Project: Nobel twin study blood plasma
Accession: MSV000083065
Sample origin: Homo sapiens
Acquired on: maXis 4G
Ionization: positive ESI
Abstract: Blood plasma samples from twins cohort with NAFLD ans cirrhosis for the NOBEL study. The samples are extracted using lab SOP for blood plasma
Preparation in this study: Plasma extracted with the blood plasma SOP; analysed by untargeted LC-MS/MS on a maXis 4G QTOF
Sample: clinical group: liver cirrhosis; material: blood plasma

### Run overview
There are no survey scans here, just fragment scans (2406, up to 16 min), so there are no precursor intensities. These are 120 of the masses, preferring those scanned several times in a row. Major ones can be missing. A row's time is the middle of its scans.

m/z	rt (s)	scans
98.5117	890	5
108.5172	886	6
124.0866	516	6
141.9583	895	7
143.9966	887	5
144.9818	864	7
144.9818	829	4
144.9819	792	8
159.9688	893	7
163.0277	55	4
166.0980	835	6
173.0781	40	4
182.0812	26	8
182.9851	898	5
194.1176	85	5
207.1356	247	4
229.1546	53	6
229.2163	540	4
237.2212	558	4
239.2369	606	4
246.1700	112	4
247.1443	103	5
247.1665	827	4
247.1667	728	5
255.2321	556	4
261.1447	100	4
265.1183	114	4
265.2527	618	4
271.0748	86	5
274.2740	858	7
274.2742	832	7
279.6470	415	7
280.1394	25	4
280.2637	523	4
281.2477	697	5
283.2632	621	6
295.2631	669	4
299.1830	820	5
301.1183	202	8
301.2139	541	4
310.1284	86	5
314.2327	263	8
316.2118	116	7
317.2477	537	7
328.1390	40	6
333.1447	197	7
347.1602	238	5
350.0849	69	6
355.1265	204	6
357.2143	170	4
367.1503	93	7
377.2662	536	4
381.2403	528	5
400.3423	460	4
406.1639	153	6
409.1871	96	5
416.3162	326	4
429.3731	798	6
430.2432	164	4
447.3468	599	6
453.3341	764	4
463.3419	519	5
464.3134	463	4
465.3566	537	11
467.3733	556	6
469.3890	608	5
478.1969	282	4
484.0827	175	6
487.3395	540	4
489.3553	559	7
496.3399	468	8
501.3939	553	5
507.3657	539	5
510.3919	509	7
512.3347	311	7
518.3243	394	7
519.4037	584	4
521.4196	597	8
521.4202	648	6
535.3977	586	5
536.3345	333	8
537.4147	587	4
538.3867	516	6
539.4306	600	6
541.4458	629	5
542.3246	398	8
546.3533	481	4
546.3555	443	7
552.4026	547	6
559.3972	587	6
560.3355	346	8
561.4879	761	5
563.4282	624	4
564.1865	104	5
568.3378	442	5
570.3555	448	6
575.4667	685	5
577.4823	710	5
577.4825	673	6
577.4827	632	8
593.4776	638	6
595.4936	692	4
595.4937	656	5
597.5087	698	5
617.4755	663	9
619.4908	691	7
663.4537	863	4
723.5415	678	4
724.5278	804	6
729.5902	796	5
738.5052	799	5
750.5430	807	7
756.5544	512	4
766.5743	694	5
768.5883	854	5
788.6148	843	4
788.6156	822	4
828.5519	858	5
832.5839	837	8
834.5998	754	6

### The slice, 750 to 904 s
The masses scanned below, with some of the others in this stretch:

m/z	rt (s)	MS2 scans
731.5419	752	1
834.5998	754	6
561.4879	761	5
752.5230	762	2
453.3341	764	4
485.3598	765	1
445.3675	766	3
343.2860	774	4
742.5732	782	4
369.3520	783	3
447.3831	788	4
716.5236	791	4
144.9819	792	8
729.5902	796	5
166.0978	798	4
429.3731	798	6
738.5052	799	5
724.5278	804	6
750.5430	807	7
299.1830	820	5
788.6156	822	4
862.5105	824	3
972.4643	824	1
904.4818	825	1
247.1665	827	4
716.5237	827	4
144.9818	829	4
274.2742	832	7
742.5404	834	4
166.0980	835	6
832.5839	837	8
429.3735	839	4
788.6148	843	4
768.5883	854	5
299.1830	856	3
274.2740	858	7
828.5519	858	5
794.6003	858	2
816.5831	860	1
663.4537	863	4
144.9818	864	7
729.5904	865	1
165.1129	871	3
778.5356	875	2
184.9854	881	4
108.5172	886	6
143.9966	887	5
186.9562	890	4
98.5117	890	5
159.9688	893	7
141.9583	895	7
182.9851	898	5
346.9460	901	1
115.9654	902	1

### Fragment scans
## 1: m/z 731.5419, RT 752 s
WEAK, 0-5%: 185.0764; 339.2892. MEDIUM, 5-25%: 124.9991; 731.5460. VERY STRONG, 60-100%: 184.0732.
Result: The ion is C40H77NO8P+. The selected precursor is its M+1 isotope peak. Estimated probability 0.97.

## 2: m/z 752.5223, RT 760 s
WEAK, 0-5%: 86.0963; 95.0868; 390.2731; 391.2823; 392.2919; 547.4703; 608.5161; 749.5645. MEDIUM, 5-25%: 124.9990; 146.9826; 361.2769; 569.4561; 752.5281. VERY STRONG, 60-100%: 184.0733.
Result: Ion C42H75NO8P+, likely [M+H]+ of C42H74NO8P; structure open. A better scan would help confirm this. Estimated probability 0.84.
Annotated peaks: 124.9990: C2H6O4P+ | 184.0733: C5H15NO4P+ | 569.4561: C37H61O4+ | 752.5281: C42H75NO8P+ (precursor)

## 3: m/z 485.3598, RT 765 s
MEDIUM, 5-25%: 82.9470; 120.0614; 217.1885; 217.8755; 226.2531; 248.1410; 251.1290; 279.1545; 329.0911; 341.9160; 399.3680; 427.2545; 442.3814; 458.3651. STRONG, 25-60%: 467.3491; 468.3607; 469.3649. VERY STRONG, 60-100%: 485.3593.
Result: Tentative composition C29H50NaO4+.

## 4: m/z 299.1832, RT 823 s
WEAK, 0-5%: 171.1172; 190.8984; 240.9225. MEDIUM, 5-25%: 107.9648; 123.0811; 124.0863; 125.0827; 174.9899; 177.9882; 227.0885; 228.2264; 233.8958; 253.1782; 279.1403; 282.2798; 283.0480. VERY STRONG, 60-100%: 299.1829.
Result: Losses from the precursor: CH2O2 to 253.1782. Small ions: 124.0863 C6H10N3+.

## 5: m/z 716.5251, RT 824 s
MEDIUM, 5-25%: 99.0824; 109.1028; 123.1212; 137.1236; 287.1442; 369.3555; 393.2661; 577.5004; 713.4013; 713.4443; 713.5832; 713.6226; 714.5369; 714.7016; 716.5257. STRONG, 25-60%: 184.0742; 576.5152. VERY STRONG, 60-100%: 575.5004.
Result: Tentative composition C39H75NO8P+. Estimated probability 0.83.
Annotated peaks: 393.2661: C26H35NO2+• | 575.5004: C37H67O4+ | 716.5257: C39H75NO8P+ (precursor)

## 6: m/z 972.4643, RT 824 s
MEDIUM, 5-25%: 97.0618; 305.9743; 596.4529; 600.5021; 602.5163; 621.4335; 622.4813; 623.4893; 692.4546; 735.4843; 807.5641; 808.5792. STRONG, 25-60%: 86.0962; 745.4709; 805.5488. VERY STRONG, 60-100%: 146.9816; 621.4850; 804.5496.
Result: Small ions: 86.0962 C5H12N+. Commonly read as 86.0962 (leucine or isoleucine immonium), though other structures fit.

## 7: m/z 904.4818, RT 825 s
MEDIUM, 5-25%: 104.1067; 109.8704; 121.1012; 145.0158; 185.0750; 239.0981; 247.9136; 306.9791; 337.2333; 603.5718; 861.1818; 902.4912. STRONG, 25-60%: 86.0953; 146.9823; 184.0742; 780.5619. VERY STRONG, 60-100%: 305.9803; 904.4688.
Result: Small ions: 121.1012 C9H13+, 104.1067 C5H14NO+. Commonly read as 104.1067 (choline), though other structures fit.

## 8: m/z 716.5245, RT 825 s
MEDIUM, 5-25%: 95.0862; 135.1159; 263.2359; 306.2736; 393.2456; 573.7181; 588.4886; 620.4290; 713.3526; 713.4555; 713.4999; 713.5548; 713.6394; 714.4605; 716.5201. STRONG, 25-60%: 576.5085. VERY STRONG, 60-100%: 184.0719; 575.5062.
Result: The ion is C39H75NO8P+.

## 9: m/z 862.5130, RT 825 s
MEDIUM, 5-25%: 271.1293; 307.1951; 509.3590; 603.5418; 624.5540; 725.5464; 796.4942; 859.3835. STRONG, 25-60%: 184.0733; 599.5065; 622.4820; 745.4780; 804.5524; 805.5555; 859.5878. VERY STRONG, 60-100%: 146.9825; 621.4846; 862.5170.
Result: Not annotated.

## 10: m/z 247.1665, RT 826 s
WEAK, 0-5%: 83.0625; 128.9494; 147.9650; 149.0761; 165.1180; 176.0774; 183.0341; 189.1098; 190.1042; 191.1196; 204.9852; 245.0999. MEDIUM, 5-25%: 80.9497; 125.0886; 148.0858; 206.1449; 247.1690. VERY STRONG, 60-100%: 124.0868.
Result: The ion is C12H19N6+. A better scan would help confirm this. Estimated probability 0.97.
Annotated peaks: 124.0868: C6H10N3+ | 148.0858: C8H10N3+ (C4H9N3 lost)

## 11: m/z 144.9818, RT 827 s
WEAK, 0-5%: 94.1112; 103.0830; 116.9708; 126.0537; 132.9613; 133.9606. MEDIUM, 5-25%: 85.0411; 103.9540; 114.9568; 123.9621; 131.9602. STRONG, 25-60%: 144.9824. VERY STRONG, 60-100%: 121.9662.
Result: Likely inorganic or metal-containing ion. Estimated probability 0.80.

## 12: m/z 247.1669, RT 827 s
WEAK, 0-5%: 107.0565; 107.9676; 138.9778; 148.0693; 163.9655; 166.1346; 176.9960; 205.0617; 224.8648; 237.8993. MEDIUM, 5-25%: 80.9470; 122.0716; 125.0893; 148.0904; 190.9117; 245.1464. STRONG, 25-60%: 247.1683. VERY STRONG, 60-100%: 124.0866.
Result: Tentative composition C12H19N6+. A better scan would help confirm this. Estimated probability 0.90.
Annotated peaks: 122.0716: C6H8N3+ | 124.0866: C6H10N3+ | 247.1683: C12H19N6+ (precursor)

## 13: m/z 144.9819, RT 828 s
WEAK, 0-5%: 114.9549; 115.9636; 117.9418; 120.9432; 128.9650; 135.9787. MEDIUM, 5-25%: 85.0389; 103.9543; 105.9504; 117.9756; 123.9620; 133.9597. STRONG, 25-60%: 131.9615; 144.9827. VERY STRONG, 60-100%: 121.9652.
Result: Likely inorganic or metal-containing ion. Estimated probability 0.80.

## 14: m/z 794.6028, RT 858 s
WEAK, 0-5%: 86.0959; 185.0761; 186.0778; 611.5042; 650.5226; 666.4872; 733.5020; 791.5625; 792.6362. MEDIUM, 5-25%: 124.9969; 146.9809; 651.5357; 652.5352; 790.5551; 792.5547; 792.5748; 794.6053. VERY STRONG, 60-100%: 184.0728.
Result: Likely the lipid PC O-38:5 (C46H84NO7P, [M+H]+). A better scan would help confirm this. Estimated probability 0.81.
Annotated peaks: 86.0959: C5H12N+ | 184.0728: C5H15NO4P+ | 651.5357: C43H71O4+ | 794.6053: C46H85NO7P+ (precursor)

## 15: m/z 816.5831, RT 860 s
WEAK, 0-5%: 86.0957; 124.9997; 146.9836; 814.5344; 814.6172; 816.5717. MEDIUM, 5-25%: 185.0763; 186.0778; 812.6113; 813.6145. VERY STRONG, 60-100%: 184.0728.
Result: Comes out with scan 14, and the two masses fit one molecule, C46H84NO7P, as [M+H]+ there and [M+Na]+ here. That would make the ion C46H84NNaO7P+.

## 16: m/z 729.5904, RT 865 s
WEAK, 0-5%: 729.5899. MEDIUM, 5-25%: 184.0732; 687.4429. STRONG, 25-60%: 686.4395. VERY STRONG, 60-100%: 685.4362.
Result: The ion is C41H82N2O6P+. A better scan would help confirm this. Much of the strong signal is not assigned to this ion.

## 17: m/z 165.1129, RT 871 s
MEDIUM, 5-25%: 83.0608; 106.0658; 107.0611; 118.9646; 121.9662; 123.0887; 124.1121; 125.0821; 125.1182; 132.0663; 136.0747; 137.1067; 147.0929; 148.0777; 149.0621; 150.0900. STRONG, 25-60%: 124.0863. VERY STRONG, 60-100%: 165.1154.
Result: Small ions: 137.1067 C8H13N2+, 124.1121 C8H14N+, 124.0863 C6H10N3+, 83.0608 C4H7N2+.

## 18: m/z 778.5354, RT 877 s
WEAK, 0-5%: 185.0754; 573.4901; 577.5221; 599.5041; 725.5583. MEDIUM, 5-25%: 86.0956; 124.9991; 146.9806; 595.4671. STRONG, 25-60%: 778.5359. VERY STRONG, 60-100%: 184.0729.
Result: Ion C44H77NO8P+, likely [M+H]+ of C44H76NO8P; structure open. A better scan would help confirm this. Estimated probability 0.83.
Annotated peaks: 86.0956: C5H12N+ | 124.9991: C2H6O4P+ | 184.0729: C5H15NO4P+ | 595.4671: C32H68O7P+ | 778.5359: C44H77NO8P+ (precursor)

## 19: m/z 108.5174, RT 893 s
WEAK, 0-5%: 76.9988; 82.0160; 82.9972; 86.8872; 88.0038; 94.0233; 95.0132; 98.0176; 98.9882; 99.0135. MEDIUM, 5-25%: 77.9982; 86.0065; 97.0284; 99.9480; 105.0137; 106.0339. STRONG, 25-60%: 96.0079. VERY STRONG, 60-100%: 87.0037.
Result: No annotation.

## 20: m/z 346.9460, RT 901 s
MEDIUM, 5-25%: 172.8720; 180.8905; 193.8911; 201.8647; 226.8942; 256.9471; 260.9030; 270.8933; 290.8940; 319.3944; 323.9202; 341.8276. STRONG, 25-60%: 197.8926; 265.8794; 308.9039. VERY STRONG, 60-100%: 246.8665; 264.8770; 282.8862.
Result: Likely inorganic or metal-containing ion. Estimated probability 0.65.

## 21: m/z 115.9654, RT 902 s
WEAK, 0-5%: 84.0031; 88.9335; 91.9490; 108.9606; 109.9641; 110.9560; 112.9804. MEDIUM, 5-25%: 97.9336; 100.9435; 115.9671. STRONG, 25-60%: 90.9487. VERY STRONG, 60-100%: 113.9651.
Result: Likely inorganic or metal-containing ion. Estimated probability 0.65.

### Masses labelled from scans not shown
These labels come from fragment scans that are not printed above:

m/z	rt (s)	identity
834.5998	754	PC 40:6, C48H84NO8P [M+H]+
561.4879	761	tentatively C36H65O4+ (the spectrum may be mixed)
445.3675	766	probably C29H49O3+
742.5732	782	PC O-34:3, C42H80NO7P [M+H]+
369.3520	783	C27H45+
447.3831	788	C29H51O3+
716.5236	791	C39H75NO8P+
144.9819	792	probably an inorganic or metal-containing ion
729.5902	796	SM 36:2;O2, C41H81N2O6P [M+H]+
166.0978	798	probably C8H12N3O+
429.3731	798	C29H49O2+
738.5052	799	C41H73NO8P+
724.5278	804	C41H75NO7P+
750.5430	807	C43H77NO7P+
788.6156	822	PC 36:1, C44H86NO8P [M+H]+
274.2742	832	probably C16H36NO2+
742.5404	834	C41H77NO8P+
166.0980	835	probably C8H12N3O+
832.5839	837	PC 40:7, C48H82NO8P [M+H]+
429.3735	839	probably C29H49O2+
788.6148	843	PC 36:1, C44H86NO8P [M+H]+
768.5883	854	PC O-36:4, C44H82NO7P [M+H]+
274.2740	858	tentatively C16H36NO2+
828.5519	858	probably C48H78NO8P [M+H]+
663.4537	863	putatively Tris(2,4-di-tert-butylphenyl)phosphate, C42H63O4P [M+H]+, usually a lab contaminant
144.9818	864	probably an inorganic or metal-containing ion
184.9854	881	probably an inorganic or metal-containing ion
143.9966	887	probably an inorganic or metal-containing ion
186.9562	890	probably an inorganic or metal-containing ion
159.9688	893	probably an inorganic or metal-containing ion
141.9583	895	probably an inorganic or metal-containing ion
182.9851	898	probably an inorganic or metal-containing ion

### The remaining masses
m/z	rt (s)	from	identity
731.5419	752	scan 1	perhaps an isotope peak of C40H77NO8P+
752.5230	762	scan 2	probably C42H74NO8P [M+H]+
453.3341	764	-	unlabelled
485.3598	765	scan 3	tentatively C29H50NaO4+
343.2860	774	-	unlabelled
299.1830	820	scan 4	unlabelled
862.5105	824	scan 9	unlabelled
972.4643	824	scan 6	unlabelled
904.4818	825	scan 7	unlabelled
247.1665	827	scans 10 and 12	probably C12H19N6+
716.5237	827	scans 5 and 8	tentatively C39H75NO8P+
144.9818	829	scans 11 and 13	probably an inorganic or metal-containing ion
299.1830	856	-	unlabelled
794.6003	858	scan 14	likely PC O-38:5, C46H84NO7P [M+H]+
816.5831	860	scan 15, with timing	probably [M+Na]+ of the molecule that gives 794.6003 (likely PC O-38:5)
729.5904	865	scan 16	probably C41H82N2O6P+ (the spectrum may be mixed)
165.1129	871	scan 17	unlabelled
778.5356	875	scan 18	probably C44H76NO8P [M+H]+
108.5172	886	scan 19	unlabelled
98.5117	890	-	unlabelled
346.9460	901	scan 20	probably an inorganic or metal-containing ion
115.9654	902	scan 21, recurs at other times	probably an inorganic or metal-containing ion (perhaps background, or a peak's tail)

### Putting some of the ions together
- At 858 s, 2 masses probably come from one molecule, likely PC O-38:5 (C46H84NO7P): 794.6003 [M+H]+ and 816.5831 [M+Na]+.